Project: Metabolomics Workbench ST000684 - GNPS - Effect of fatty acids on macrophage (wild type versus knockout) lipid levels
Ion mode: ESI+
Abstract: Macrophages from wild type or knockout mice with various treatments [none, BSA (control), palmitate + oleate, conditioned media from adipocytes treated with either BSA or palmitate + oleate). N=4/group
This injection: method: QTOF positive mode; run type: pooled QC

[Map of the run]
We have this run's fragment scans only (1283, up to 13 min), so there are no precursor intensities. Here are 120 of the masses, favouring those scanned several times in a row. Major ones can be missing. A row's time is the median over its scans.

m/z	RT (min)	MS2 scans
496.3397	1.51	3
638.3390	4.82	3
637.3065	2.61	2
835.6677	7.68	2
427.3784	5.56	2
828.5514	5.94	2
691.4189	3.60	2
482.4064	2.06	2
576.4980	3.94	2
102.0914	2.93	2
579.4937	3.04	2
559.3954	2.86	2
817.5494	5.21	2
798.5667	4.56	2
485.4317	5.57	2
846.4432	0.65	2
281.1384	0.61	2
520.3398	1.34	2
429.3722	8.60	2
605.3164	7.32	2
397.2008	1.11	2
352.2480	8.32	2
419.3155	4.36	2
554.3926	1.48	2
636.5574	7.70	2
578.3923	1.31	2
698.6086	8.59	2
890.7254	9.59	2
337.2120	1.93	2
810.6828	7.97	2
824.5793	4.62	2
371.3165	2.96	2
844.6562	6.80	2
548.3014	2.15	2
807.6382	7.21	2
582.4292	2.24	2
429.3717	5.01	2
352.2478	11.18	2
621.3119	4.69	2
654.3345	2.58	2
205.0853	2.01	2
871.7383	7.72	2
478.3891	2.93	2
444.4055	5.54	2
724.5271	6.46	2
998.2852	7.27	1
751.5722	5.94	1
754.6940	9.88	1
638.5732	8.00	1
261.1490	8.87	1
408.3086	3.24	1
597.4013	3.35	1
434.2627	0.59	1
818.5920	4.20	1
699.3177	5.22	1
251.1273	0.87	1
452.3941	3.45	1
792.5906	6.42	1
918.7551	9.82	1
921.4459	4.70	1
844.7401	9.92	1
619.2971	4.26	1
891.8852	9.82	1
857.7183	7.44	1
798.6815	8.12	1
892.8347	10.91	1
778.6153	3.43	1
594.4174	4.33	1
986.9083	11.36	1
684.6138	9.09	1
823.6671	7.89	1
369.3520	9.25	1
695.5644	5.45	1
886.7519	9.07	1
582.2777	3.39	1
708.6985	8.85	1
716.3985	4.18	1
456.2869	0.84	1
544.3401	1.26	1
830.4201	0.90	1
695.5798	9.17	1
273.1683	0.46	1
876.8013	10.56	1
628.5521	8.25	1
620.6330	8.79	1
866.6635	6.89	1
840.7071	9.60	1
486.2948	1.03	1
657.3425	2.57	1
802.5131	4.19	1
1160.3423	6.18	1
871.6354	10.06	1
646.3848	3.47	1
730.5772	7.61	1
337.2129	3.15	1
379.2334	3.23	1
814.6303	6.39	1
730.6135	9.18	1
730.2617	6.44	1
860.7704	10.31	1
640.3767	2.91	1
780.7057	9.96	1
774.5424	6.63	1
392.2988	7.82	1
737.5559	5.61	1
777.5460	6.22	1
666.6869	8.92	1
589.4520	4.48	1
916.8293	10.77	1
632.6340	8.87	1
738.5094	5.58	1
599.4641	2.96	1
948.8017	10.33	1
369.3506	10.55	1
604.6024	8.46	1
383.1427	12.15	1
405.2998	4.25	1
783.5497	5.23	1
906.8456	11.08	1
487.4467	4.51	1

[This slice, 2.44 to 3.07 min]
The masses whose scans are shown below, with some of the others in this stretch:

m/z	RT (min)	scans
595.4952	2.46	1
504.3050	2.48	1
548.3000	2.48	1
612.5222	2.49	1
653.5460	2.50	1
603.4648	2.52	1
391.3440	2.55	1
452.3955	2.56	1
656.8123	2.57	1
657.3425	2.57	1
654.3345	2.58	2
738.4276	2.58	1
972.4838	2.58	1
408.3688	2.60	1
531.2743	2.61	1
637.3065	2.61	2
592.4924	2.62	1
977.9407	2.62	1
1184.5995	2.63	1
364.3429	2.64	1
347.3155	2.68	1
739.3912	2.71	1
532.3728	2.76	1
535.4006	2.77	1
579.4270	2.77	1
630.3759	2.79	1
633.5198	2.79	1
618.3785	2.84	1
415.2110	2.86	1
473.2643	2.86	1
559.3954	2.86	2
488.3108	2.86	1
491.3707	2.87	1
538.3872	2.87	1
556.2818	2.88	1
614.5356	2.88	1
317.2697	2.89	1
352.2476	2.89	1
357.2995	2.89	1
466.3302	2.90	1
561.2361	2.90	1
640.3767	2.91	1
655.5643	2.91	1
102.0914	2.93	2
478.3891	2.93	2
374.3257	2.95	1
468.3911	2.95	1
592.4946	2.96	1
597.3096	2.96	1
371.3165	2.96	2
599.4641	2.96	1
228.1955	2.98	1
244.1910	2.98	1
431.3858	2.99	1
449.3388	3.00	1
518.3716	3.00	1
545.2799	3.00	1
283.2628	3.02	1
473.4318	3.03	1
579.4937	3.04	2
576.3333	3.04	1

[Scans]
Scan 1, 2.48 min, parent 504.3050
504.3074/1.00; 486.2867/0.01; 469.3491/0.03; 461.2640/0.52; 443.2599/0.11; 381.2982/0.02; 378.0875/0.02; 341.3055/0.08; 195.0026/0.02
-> Assigned ions: 461.2640 C21H43NaO7P+, 381.2982 C21H42NaO4+, 341.3055 C21H41O3+, 195.0026 C3H9NaO6P+. Lipid LPE 18:0 (C23H48NO7P, [M+Na]+), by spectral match.

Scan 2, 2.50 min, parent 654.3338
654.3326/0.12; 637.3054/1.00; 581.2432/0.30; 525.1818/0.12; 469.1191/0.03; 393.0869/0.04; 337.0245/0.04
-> Neutral losses: NH3 to 637.3054. Assigned product ions: 637.3054 C33H51O8P2+, 581.2432 C29H43O8P2+, 525.1818 C25H35O8P2+, 393.0869 C15H23O8P2+. Tentatively CC(C)(C)c1ccc(OP2(=O)OCC3(CO2)COP(=O)(Oc2ccc(C(C)(C)C)cc2C(C)(C)C)OC3)c(C(C)(C)C)c1 (C33H50O8P2, [M+NH4]+).
Candidates for C33H50O8P2 [M+NH4]+, with the chance of each: CC(C)(C)c1ccc(OP2(=O)OCC3(CO2)COP(=O)(Oc2ccc(C(C)(C)C)cc2C(C)(C)C)OC3)c(C(C)(C)C)c1 (63%); none of these (37%)

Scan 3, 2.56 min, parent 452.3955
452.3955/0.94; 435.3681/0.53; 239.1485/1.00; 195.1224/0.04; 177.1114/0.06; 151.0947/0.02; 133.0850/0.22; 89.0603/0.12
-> Fragments: 435.3681 C24H51O6+, 239.1485 C10H23O6+. C24H54NO6+; most likely C24H50O6 as [M+NH4]+. No structure assigned. Class: Organooxygen compounds.
Candidates for C24H50O6 [M+NH4]+, with the chance of each: CCCCCCCCCCCCCCOCCOCCOCCOCCOCCO (43%); CCCCCCCCCCCCC(C)OCCOCCOCCOCCOCCO (in silico) (5%); none of these (52%)

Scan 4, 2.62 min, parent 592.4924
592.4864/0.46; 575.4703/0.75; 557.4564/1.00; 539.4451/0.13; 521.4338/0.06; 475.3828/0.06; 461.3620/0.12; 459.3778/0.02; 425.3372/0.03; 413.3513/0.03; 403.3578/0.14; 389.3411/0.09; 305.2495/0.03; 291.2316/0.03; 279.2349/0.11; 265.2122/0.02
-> Fragments: 557.4564 C36H61O4+, 539.4451 C36H59O3+, 403.3578 C27H47O2+. C36H66NO5+; most likely C36H62O5 as [M+NH4]+. No structure assigned.

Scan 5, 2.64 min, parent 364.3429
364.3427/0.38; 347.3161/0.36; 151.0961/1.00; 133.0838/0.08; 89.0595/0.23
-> Neutral losses: NH3 to 347.3161. Fragment formulas: 347.3161 C20H43O4+, 151.0961 C6H15O4+. [M+NH4]+ of C20H42O4; a weak lead is 2-[2-(2-tetradecoxyethoxy)ethoxy]ethanol, CCCCCCCCCCCCCCOCCOCCOCCO or something close to it. Class: Organooxygen compounds.

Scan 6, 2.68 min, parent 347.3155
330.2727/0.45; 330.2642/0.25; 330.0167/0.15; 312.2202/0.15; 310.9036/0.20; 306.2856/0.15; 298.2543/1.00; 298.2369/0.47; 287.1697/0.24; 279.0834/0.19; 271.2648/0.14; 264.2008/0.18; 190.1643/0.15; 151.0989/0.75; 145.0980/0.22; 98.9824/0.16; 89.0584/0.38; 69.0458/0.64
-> Elutes with scan 5, and together they fit one molecule, C20H42O4, as [M+NH4]+ there and [M+H]+ here. The ion is then C20H43O4+.

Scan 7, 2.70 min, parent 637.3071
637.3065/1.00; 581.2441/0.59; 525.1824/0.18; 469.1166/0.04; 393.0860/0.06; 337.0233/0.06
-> Appears at about the same time as scan 2, and the two masses fit one molecule, C33H50O8P2, as [M+NH4]+ there and [M+H]+ here. That would make the ion C33H51O8P2+.

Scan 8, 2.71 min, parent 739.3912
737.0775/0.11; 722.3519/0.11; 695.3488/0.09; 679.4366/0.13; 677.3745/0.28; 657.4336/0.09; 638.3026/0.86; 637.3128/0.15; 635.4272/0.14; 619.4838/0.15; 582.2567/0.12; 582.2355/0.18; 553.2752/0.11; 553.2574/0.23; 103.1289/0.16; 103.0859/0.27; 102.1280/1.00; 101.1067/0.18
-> By mass alone: 103.0859 C4H11N2O+, 102.1280 C6H16N+, 101.1067 C5H13N2+. Formula: undetermined. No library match.

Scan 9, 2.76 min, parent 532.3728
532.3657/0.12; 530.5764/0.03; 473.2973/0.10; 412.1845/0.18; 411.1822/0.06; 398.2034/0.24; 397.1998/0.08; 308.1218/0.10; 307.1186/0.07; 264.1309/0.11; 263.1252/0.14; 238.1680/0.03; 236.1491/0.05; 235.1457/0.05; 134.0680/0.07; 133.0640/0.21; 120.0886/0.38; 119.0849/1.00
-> C26H56NNaO6P+; most likely C26H56NO6P as [M+Na]+. No structure assigned. A better scan would help confirm this.

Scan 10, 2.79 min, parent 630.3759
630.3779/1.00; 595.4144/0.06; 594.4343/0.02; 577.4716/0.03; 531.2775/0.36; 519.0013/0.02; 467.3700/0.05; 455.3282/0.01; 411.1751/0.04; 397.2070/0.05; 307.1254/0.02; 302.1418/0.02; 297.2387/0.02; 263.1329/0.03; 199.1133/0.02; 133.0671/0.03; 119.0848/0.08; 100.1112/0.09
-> By mass alone: 119.0848 C9H11+, 100.1112 C6H14N+. Formula: undetermined. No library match.

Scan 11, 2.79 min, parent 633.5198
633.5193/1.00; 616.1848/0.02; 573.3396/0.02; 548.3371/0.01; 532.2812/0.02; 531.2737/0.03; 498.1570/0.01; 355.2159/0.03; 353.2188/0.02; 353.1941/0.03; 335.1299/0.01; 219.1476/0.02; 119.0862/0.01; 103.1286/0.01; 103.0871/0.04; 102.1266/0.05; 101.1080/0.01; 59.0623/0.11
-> By mass alone: 119.0862 C9H11+, 103.0871 C4H11N2O+, 102.1266 C6H16N+, 101.1080 C5H13N2+. Formula: undetermined. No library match.

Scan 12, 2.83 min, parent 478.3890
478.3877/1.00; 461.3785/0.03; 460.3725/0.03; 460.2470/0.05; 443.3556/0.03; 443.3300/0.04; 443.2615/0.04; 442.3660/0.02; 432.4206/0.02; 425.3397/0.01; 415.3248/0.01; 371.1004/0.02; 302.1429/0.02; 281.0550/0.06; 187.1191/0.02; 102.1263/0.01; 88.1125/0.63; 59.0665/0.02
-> Ion formula probably C29H52NO4+. A better scan would help confirm this.

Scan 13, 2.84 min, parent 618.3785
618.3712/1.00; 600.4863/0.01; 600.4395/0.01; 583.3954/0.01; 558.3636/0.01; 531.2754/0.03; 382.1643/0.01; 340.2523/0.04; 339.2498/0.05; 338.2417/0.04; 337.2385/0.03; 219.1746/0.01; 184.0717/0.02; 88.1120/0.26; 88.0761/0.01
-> By mass alone: 88.1120 C5H14N+, 88.0761 C4H10NO+. Formula: undetermined. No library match.

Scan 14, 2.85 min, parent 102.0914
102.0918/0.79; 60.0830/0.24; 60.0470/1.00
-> Ion formula probably C5H12NO+.

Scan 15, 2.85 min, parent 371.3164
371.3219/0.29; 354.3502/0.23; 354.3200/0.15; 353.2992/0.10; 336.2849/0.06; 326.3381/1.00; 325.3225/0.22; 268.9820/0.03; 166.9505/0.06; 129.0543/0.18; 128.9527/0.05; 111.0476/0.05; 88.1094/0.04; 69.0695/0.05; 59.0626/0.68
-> Ion formula probably C22H43O4+. The call may need more than this one scan.

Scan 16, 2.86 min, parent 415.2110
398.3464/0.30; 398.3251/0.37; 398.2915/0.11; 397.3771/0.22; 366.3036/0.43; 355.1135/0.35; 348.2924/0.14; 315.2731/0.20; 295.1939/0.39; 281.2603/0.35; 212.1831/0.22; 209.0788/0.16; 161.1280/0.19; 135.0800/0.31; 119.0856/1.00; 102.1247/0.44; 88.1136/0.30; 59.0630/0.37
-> By mass alone: 119.0856 C9H11+. Formula: undetermined. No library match.

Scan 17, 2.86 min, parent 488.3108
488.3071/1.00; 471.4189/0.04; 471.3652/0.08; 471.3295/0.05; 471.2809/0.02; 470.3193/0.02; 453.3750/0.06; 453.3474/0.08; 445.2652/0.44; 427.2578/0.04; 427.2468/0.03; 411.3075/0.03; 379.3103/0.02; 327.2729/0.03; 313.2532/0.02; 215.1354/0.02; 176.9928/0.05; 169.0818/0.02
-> Assigned ions: 427.2578 C21H41NaO5P+, 313.2532 C22H33O+, 176.9928 C3H7NaO5P+. Ion formula probably C23H48NNaO6P+.

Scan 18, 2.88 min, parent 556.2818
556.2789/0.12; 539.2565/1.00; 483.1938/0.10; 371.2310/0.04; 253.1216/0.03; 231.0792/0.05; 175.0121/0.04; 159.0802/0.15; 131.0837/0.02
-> Formula: undetermined. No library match.

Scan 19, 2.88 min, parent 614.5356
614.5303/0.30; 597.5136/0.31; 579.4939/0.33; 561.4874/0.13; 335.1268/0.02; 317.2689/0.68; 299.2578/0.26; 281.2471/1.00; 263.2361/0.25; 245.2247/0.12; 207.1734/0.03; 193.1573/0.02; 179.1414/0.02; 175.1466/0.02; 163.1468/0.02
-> Peaks explained: 579.4939 C36H67O5+, 561.4874 C36H65O4+, 317.2689 C18H37O4+, 299.2578 C18H35O3+, 281.2471 C18H33O2+, 263.2361 C18H31O+. C36H72NO6+; most likely C36H68O6 as [M+NH4]+. No structure assigned.

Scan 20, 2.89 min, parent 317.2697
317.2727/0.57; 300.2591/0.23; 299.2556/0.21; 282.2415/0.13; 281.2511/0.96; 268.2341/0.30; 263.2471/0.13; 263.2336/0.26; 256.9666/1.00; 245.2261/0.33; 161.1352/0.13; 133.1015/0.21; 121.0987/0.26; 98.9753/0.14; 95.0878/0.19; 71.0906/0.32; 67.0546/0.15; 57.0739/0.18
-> Assigned product ions: 245.2261 C18H29+, 133.1015 C10H13+, 67.0546 C5H7+. Ion formula probably C18H37O4+.

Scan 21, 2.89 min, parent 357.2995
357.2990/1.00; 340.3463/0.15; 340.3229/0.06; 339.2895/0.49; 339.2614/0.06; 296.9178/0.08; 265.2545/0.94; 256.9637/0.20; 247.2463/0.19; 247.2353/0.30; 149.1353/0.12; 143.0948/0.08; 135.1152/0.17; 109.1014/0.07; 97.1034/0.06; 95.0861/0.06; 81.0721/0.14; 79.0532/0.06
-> Neutral losses: H2O to 339.2895. The ion is C21H41O4+. A better scan would help confirm this.

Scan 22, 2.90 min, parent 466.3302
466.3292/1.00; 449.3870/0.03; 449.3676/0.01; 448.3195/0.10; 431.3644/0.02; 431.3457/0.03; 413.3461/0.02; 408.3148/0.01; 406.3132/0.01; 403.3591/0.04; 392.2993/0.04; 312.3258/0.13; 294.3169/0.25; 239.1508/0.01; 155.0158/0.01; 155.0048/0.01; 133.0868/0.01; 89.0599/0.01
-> Neutral losses: H2O to 448.3195. Ion formula probably C23H49NO6P+. This ion alone may not settle the call.

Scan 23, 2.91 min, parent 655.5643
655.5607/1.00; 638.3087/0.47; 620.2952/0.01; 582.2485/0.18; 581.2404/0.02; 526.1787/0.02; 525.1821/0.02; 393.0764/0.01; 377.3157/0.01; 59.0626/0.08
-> Ion formula probably C38H75N2O6+. This ion alone may not settle the call.

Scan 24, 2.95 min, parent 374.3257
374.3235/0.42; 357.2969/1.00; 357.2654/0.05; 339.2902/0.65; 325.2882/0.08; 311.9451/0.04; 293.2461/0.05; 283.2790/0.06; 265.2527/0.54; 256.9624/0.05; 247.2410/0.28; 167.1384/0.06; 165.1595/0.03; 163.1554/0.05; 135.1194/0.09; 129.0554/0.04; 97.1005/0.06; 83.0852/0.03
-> Neutral losses: NH3 to 357.2969. Ion formula probably C21H44NO4+. This ion alone may not settle the call.

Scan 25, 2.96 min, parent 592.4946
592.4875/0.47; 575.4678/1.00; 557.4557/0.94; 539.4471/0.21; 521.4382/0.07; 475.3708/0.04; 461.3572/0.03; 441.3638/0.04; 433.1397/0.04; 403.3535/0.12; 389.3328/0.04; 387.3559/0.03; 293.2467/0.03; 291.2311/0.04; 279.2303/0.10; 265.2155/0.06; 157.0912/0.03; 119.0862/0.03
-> Assigned product ions: 575.4678 C36H63O5+, 557.4557 C36H61O4+, 539.4471 C36H59O3+, 279.2303 C18H31O2+. C36H66NO5+; most likely C36H62O5 as [M+NH4]+. No structure assigned.

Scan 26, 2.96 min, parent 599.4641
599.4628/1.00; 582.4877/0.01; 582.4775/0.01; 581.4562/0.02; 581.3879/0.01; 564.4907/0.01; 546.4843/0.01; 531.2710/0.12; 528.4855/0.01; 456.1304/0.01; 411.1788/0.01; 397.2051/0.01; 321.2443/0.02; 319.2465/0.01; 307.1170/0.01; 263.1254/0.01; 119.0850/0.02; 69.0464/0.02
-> Ion formula probably C36H64NaO5+. This ion alone may not settle the call.

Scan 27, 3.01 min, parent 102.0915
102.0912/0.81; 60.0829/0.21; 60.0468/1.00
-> Ion formula probably C5H12NO+.

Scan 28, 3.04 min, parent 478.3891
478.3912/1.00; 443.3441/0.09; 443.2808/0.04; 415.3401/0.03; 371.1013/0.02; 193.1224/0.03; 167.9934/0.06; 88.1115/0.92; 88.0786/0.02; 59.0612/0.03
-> The ion is C29H52NO4+. A better scan would help confirm this.

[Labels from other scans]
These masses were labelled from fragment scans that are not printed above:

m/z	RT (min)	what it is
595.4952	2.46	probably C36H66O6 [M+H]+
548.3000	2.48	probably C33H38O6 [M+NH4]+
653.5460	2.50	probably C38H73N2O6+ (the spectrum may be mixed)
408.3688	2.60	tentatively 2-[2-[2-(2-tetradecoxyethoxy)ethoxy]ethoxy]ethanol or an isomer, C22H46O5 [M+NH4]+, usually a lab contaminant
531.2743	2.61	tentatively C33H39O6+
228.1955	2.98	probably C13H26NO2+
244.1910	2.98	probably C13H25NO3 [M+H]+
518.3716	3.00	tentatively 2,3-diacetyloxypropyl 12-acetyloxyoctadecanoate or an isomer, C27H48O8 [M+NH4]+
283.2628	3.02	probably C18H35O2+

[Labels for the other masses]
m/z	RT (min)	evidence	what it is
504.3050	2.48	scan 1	putatively LPE 18:0, C23H48NO7P [M+Na]+
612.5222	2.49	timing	probably [M+NH4]+ of the molecule that gives 595.4952 (C36H66O6)
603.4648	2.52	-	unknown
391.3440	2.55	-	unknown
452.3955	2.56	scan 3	probably C24H50O6 [M+NH4]+
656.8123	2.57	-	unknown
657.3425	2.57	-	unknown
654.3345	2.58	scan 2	tentatively CC(C)(C)c1ccc(OP2(=O)OCC3(CO2)COP(=O)(Oc2ccc(C(C)(C)C)cc2C(C)(C)C)OC3)c(C(C)(C)C)c1, C33H50O8P2 [M+NH4]+, usually a lab contaminant
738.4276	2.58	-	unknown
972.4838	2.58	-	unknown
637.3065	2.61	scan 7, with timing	probably [M+H]+ of the molecule that gives 654.3345 (C33H50O8P2), usually a lab contaminant
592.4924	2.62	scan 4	probably C36H62O5 [M+NH4]+
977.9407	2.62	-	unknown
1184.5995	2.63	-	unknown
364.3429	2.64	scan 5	tentatively 2-[2-(2-tetradecoxyethoxy)ethoxy]ethanol or an isomer, C20H42O4 [M+NH4]+, usually a lab contaminant
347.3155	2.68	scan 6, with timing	probably [M+H]+ of the molecule that gives 364.3429 (tentatively 2-[2-(2-tetradecoxyethoxy)ethoxy]ethanol or an isomer), usually a lab contaminant
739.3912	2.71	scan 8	unknown
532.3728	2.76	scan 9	probably C26H56NO6P [M+Na]+
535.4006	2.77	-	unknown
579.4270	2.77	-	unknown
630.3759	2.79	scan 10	unknown
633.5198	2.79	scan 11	unknown
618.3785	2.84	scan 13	unknown
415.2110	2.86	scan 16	unknown
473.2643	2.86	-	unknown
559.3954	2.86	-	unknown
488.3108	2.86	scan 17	tentatively C23H48NNaO6P+
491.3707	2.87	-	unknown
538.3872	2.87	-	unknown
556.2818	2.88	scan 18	unknown
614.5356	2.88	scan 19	probably C36H68O6 [M+NH4]+
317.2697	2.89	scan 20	tentatively C18H37O4+
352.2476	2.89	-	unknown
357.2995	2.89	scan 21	probably C21H41O4+
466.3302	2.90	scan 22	tentatively C23H49NO6P+
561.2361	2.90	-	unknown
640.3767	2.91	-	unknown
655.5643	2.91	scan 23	tentatively C38H75N2O6+
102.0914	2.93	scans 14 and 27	tentatively C5H12NO+
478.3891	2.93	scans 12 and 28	tentatively C29H52NO4+
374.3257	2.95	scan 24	tentatively C21H44NO4+
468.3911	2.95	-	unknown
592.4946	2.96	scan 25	probably C36H62O5 [M+NH4]+
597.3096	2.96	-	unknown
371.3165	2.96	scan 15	tentatively C22H43O4+
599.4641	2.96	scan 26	tentatively C36H64NaO5+
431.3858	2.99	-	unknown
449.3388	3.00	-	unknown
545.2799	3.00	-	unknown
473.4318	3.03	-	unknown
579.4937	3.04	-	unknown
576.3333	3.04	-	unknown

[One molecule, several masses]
- At 2.46 min, 2 masses probably come from one molecule, C36H66O6: 595.4952 [M+H]+ and 612.5222 [M+NH4]+.
- At 2.58 min, 2 masses probably come from one molecule, tentatively CC(C)(C)c1ccc(OP2(=O)OCC3(CO2)COP(=O)(Oc2ccc(C(C)(C)C)cc2C(C)(C)C)OC3)c(C(C)(C)C)c1 (C33H50O8P2), usually a lab contaminant: 654.3345 [M+NH4]+ and 637.3065 [M+H]+.
- At 2.64 min, 2 masses probably come from one molecule, tentatively 2-[2-(2-tetradecoxyethoxy)ethoxy]ethanol or an isomer (C20H42O4), usually a lab contaminant: 364.3429 [M+NH4]+ and 347.3155 [M+H]+.